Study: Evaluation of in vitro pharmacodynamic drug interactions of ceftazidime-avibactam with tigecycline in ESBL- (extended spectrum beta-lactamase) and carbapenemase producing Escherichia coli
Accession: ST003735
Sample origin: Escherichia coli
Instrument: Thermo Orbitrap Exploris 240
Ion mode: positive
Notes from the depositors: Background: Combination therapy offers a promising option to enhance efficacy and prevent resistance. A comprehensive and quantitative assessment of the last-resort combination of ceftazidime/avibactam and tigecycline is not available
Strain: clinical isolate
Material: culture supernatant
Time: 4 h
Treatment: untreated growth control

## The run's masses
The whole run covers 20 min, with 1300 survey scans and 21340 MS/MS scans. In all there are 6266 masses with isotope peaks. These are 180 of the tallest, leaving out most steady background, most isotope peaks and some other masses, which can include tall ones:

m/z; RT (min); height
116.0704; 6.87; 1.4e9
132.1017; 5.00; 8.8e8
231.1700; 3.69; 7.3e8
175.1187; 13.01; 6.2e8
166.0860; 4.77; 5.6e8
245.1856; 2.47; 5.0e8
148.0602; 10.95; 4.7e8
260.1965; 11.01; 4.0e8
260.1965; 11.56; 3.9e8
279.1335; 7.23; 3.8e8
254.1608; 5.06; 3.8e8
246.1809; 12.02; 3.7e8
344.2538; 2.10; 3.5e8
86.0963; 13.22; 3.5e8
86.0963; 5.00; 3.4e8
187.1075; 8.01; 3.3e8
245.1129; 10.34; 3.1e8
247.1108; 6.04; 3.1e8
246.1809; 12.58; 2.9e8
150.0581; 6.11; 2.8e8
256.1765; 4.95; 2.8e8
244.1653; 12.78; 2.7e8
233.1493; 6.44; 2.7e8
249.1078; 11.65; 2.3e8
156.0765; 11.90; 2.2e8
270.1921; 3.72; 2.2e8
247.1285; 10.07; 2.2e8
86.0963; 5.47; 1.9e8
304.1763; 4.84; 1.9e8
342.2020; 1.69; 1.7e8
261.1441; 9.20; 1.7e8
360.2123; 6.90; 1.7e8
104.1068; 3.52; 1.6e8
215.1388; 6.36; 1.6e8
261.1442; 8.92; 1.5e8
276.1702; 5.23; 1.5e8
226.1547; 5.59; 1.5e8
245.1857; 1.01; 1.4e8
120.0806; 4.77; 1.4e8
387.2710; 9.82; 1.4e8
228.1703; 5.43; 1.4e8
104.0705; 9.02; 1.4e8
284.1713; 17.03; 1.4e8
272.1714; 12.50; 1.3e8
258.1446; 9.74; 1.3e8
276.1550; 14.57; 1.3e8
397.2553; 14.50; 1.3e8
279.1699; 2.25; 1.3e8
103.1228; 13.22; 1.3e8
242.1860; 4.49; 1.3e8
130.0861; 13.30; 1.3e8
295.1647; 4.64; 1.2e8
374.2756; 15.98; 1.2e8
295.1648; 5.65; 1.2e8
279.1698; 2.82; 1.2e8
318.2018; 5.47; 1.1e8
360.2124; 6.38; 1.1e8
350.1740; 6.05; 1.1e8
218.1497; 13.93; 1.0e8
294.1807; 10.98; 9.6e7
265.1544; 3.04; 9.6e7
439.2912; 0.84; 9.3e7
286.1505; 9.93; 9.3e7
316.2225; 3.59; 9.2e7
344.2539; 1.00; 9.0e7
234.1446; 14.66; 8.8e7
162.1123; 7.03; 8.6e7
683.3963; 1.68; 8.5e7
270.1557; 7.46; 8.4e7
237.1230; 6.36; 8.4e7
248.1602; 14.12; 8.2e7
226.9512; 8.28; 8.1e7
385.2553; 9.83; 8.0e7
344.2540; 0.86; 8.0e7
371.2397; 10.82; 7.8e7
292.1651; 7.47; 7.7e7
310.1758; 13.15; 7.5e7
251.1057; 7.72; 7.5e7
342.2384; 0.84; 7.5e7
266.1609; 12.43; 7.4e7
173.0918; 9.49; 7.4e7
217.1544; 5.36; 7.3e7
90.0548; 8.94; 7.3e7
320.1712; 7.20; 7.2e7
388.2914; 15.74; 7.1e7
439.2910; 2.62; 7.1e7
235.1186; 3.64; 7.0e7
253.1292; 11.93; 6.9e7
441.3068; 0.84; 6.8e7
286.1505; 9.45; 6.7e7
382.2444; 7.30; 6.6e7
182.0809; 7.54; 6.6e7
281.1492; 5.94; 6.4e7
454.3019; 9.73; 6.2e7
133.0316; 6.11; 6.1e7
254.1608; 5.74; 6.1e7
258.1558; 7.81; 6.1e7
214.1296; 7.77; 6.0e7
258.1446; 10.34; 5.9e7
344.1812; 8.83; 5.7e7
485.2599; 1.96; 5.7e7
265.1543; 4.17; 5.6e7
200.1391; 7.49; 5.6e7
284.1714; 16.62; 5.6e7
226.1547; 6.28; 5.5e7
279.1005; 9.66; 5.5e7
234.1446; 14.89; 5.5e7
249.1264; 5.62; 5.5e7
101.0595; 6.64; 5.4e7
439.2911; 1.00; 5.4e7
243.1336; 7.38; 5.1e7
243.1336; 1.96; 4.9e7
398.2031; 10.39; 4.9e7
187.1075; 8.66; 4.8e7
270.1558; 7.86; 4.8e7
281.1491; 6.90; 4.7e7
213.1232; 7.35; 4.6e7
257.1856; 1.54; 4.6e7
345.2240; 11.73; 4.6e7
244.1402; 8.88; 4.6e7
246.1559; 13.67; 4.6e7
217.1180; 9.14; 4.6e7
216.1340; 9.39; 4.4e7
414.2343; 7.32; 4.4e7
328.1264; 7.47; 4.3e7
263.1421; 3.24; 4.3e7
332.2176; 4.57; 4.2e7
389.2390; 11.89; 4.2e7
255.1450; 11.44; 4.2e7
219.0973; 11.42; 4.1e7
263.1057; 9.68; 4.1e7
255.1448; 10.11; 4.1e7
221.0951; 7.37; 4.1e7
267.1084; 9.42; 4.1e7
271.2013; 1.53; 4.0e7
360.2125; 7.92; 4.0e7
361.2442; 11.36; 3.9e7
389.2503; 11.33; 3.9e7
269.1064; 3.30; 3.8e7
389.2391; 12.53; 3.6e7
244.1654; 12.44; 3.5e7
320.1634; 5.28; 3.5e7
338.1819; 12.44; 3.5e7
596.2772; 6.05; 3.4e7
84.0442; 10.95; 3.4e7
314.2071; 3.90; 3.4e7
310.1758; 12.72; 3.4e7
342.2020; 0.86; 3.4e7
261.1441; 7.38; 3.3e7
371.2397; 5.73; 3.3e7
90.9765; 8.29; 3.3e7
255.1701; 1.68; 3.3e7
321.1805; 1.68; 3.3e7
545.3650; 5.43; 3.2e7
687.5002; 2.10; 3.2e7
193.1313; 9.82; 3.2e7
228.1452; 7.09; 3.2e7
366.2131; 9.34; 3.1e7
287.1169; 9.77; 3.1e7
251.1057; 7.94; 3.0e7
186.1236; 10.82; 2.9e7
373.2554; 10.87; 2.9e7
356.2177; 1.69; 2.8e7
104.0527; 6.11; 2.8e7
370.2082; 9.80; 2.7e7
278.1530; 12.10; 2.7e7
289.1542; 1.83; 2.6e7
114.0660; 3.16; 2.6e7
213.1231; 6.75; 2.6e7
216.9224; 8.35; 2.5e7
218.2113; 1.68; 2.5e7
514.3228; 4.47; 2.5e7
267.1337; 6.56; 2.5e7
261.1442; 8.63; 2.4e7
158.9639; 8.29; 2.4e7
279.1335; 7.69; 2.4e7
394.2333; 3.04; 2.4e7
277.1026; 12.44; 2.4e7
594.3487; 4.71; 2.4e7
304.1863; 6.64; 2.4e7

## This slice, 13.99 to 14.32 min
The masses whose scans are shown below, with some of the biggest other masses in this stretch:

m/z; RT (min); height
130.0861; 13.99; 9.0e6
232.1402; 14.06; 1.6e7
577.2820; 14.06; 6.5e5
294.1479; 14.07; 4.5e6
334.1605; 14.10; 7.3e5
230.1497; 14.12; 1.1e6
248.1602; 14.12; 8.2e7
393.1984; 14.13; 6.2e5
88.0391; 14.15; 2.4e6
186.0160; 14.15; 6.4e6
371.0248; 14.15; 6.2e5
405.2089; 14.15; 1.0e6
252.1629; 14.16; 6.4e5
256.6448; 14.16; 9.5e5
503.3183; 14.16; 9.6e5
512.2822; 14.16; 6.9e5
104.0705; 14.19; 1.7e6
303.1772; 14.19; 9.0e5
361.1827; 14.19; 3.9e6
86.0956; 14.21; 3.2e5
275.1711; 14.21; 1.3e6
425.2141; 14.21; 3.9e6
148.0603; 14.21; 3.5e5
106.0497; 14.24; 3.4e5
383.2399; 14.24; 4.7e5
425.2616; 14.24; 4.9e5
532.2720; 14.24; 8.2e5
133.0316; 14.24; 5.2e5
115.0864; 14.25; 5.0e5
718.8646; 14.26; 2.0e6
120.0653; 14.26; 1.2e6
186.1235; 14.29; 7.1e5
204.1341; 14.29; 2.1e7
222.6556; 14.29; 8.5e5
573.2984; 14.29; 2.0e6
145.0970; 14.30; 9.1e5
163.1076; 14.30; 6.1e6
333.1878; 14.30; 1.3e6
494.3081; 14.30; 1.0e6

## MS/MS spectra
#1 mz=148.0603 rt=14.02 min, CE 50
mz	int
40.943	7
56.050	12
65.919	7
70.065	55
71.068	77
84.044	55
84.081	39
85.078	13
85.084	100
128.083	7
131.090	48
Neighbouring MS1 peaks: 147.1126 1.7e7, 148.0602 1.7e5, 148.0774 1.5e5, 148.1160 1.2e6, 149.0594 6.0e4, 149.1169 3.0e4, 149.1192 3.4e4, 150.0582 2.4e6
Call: Composition C5H10NO4+; not identified further. May be an in-source fragment. Much of the strong signal is not assigned to this ion. The spectrum may be mixed.

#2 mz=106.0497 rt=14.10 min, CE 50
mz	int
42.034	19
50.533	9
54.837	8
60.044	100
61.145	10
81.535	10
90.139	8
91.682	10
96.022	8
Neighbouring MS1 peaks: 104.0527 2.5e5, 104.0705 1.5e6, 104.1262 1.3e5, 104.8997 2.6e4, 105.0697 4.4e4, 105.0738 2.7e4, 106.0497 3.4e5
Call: Ion C3H8NO3+, likely [M+H]+ of C3H7NO3; structure open. Likely class: Carboxylic acids and derivatives.
Peak assignments: 60.044 C2H6NO+ (CH2O2 lost); 42.034 C2H4N+ (CH2O2 + H2O lost)
Candidates for C3H7NO3 [M+H]+, with the chance of each: SERINE, NC(CO)C(=O)O (0.34); something else (0.66)

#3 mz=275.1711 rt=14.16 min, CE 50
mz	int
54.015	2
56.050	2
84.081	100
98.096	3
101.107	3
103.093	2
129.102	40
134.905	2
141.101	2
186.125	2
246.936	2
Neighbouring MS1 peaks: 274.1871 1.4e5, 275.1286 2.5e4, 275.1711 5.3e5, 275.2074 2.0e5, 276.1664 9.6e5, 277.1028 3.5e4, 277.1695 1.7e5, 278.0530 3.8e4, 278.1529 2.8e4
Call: [M+H]+ of C11H22N4O4; a weak lead is Lys-Gln, NCCCCC(N)C(=O)NC(CCC(N)=O)C(=O)O or something close to it. Likely class: Carboxylic acids and derivatives.
Peak assignments: 129.102 C6H13N2O+; 84.081 C5H10N+

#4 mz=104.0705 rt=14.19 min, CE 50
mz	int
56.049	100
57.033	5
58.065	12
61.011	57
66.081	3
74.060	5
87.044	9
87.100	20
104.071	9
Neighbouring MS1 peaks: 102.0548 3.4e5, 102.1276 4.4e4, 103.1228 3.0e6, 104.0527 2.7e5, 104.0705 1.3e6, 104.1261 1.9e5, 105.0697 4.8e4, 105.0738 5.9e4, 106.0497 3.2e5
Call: Ion C4H10NO2+, likely [M+H]+ of C4H9NO2; structure open.
Peak assignments: 104.071 C4H10NO2+ precursor; 87.044 C4H7O2+ (NH3 lost); 74.060 C3H8NO+ (CH2O lost); 58.065 C3H8N+ (CH2O2 lost); 57.033 C3H5O+ (CH5NO lost); 56.049 C3H6N+ (CH4O2 lost)
Candidates for C4H9NO2 [M+H]+, with the chance of each: (3-aminooxetan-3-yl)methanol, NC1(CO)COC1 (0.11); something else (0.89)

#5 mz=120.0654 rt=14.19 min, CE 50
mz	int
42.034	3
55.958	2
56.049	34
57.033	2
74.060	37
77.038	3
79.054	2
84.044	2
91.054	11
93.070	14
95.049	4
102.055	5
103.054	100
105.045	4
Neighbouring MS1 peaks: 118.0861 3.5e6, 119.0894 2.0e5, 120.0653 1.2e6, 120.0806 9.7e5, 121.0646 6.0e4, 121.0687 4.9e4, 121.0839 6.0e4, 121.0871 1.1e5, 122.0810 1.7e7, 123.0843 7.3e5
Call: Composition C4H10NO3+; not identified further.

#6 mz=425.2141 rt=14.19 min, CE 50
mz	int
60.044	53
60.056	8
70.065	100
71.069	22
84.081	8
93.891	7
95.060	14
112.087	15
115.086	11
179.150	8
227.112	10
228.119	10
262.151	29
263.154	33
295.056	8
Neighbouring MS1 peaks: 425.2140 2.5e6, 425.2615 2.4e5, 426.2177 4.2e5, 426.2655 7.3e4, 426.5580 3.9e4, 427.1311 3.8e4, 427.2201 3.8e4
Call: [M+H]+ of C18H28N6O6; a weak lead is Ser-Arg-Tyr, NC(N)=NCCCC(NC(=O)C(N)CO)C(=O)NC(Cc1ccc(O)cc1)C(=O)O or something close to it. Likely class: Polypeptides.
Peak assignments: 262.151 C9H20N5O4+; 228.119 C6H18N3O6+; 179.150 C6H19N4O2+; 115.086 C5H11N2O+; 112.087 C5H10N3+; 95.060 C5H7N2+; 84.081 C5H10N+; 70.065 C4H8N+; 60.044 C2H6NO+
Candidates for C18H28N6O6 [M+H]+, with the chance of each: Ser-Arg-Tyr, NC(N)=NCCCC(NC(=O)C(N)CO)C(=O)NC(Cc1ccc(O)cc1)C(=O)O (0.41); something else (0.59)

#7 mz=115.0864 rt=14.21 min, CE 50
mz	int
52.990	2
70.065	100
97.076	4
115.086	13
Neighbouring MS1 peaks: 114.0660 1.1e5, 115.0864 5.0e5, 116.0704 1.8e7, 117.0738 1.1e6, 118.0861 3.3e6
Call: Composition C5H11N2O+; not identified further. Likely class: Carboxylic acids and derivatives.
Peak assignments: 115.086 C5H11N2O+ precursor; 70.065 C4H8N+ (CH3NO lost)

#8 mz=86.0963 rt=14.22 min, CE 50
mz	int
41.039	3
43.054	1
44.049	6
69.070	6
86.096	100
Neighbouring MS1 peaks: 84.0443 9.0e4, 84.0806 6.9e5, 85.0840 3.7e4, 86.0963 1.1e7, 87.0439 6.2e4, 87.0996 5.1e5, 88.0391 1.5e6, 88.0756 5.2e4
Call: Ion C5H12N+, likely [M+H]+ of C5H11N; structure open.
Peak assignments: 86.096 C5H12N+ precursor; 69.070 C5H9+ (NH3 lost); 44.049 C2H6N+ (C3H6 lost); 43.054 C3H7+ (C2H5N lost); 41.039 C3H5+ (C2H7N lost)
Candidates for C5H11N [M+H]+, with the chance of each: pentan-2-imine, CCCC(C)=N (0.14); 2-methylbutan-1-imine, CCC(C)C=N (0.03); something else (0.83)

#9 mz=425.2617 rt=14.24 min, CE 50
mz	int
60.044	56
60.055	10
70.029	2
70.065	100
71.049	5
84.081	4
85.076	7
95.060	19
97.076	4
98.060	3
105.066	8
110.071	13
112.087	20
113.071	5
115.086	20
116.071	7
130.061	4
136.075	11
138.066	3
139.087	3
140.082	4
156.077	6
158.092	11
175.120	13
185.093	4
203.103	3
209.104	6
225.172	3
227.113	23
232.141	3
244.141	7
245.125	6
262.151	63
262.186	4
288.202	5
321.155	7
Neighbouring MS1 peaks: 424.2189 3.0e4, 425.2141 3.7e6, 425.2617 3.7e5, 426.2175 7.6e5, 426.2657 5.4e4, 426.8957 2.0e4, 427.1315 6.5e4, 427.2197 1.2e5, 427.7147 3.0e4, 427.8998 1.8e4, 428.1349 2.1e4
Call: [M+H]+ of C18H32N8O4; a weak lead is CCC(C)C(NC(=O)C(N)CCCN=C(N)N)C(=O)NC(Cc1cnc[nH]1)C(=O)O or something close to it. A better scan would help confirm this. The spectrum may be mixed.
Peak assignments: 321.155 C15H21N4O4+; 288.202 C12H26N5O3+; 262.151 C9H20N5O4+; 245.125 C9H17N4O4+; 227.113 C9H15N4O3+; 209.104 C9H13N4O2+; 158.092 C6H12N3O2+; 156.077 C6H10N3O2+; 140.082 C6H10N3O+; 136.075 C8H10NO+; 130.061 C4H8N3O2+; 116.071 C5H10NO2+; 115.086 C5H11N2O+; 113.071 C5H9N2O+; 112.087 C5H10N3+; 110.071 C5H8N3+; 105.066 C3H9N2O2+; 97.076 C5H9N2+; 95.060 C5H7N2+; 85.076 C4H9N2+; 71.049 C4H7O+; 70.065 C4H8N+; 60.044 C2H6NO+

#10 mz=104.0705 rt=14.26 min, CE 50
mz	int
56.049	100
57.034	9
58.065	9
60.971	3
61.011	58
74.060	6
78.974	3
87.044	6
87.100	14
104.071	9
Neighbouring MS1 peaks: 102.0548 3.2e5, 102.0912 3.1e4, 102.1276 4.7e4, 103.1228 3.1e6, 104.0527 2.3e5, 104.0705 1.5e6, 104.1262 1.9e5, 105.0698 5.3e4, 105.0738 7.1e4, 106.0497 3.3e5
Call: Ion C4H10NO2+, likely [M+H]+ of C4H9NO2; structure open.
Peak assignments: 104.071 C4H10NO2+ precursor; 87.044 C4H7O2+ (NH3 lost); 74.060 C3H8NO+ (CH2O lost); 58.065 C3H8N+ (CH2O2 lost); 57.034 C3H5O+ (CH5NO lost); 56.049 C3H6N+ (CH4O2 lost)
Candidates for C4H9NO2 [M+H]+, with the chance of each: (3-aminooxetan-3-yl)methanol, NC1(CO)COC1 (0.11); something else (0.89)

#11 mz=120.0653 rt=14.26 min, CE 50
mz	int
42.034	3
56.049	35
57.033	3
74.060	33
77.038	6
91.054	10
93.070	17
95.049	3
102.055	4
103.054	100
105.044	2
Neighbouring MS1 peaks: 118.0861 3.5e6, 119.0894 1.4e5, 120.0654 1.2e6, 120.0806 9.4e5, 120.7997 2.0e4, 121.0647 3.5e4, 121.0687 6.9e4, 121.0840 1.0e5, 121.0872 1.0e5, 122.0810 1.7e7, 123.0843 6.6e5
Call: Composition C4H10NO3+; not identified further.

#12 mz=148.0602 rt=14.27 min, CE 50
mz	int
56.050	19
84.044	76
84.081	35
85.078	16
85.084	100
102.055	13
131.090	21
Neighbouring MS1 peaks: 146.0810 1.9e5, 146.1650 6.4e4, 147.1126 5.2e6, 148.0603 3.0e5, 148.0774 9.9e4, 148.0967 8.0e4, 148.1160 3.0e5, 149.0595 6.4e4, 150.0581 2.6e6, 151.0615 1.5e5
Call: Composition C5H10NO4+; not identified further. May be an in-source fragment. The spectrum may be mixed.

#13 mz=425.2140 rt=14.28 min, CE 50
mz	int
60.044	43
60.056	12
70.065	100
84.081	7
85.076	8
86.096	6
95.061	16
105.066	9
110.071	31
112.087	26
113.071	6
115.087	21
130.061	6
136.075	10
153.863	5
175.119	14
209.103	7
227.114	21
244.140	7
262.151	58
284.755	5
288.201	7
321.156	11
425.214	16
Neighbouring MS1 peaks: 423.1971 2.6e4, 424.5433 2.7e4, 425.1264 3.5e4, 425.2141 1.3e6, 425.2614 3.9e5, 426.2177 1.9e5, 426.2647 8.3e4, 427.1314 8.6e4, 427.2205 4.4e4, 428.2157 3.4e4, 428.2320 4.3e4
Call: [M+H]+ of C18H28N6O6; a weak lead is Ser-Arg-Tyr, NC(N)=NCCCC(NC(=O)C(N)CO)C(=O)NC(Cc1ccc(O)cc1)C(=O)O or something close to it. Likely class: Polypeptides.
Peak assignments: 425.214 C18H29N6O6+ precursor; 321.156 C15H21N4O4+; 262.151 C9H20N5O4+; 244.140 C9H18N5O3+; 227.114 C9H15N4O3+; 175.119 C6H15N4O2+; 136.075 C8H10NO+; 130.061 C4H8N3O2+; 115.087 C5H11N2O+; 113.071 C5H9N2O+; 112.087 C5H10N3+; 110.071 C5H8N3+; 105.066 C3H9N2O2+; 95.061 C5H7N2+; 86.096 C5H12N+; 85.076 C4H9N2+; 84.081 C5H10N+; 70.065 C4H8N+; 60.044 C2H6NO+
Candidates for C18H28N6O6 [M+H]+, with the chance of each: Ser-Arg-Tyr, NC(N)=NCCCC(NC(=O)C(N)CO)C(=O)NC(Cc1ccc(O)cc1)C(=O)O (0.36); something else (0.64)

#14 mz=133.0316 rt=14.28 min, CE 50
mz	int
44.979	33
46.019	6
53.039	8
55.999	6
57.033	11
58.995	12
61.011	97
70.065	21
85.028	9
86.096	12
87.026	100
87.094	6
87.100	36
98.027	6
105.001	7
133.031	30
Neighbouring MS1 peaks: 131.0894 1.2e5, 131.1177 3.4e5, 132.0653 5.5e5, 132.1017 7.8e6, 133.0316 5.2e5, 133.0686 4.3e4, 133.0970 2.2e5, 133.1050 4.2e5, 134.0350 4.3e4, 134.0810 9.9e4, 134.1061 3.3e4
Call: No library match. No formula scored well. Losses from the precursor: CH2O2 to 87.026. Small ions: 85.028 C4H5O2+, 57.033 C3H5O+, 53.039 C4H5+. The spectrum may be mixed.

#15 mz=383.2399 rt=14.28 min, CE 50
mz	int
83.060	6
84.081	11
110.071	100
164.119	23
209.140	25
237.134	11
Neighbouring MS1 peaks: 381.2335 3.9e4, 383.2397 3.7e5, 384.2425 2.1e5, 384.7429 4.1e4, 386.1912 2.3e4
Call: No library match. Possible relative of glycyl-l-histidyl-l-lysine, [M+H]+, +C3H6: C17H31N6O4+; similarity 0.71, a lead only. No formula scored well. Small ions: 110.071 C5H8N3+, 84.081 C5H10N+, 83.060 C4H7N2+.

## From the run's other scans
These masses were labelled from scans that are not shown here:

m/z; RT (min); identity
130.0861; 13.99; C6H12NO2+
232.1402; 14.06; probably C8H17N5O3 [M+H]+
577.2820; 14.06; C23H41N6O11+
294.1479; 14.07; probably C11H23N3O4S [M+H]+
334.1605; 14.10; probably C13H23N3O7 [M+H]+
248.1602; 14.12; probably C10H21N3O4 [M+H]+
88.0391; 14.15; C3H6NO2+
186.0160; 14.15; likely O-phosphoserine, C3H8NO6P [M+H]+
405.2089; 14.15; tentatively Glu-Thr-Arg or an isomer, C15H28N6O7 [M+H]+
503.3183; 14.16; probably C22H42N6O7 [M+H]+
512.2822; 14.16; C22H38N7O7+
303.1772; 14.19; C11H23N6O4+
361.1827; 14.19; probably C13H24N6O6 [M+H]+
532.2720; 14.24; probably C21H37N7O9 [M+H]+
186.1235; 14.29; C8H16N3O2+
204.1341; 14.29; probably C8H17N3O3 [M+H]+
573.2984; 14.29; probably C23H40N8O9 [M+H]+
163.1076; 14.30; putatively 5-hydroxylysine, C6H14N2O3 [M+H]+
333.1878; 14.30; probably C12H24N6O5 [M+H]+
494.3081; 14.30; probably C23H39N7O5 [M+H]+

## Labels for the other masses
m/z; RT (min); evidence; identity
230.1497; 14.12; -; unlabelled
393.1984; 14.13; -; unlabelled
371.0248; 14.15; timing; probably [2M+H]+ of the molecule that gives 186.0160 (likely O-phosphoserine)
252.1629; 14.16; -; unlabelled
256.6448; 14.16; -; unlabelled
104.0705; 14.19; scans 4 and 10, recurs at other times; probably C4H9NO2 [M+H]+ (perhaps background, or a peak's tail)
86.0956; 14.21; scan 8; probably C5H11N [M+H]+
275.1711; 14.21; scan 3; tentatively Lys-Gln or an isomer, C11H22N4O4 [M+H]+
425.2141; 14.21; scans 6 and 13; tentatively Ser-Arg-Tyr or an isomer, C18H28N6O6 [M+H]+
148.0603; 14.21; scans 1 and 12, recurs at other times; probably C5H10NO4+ (the spectrum may be mixed) (perhaps background, or a peak's tail)
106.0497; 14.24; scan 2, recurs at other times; probably C3H7NO3 [M+H]+ (perhaps background, or a peak's tail)
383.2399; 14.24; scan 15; unlabelled
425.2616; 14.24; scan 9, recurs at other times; tentatively CCC(C)C(NC(=O)C(N)CCCN=C(N)N)C(=O)NC(Cc1cnc[nH]1)C(=O)O or an isomer, C18H32N8O4 [M+H]+ (the spectrum may be mixed) (perhaps background, or a peak's tail)
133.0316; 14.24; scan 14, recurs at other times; unlabelled (perhaps background, or a peak's tail)
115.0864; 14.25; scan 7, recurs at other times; C5H11N2O+ (perhaps background, or a peak's tail)
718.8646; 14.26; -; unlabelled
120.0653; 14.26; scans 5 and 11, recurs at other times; probably C4H10NO3+ (perhaps background, or a peak's tail)
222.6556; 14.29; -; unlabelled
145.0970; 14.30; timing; probably [M+H-H2O]+ of the molecule that gives 163.1076 (putatively 5-hydroxylysine)

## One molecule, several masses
- At 14.15 min, 2 masses probably come from one molecule, likely O-phosphoserine (C3H8NO6P): 186.0160 [M+H]+ and 371.0248 [2M+H]+.
- At 14.30 min, 2 masses probably come from one molecule, putatively 5-hydroxylysine (C6H14N2O3): 163.1076 [M+H]+ and 145.0970 [M+H-H2O]+.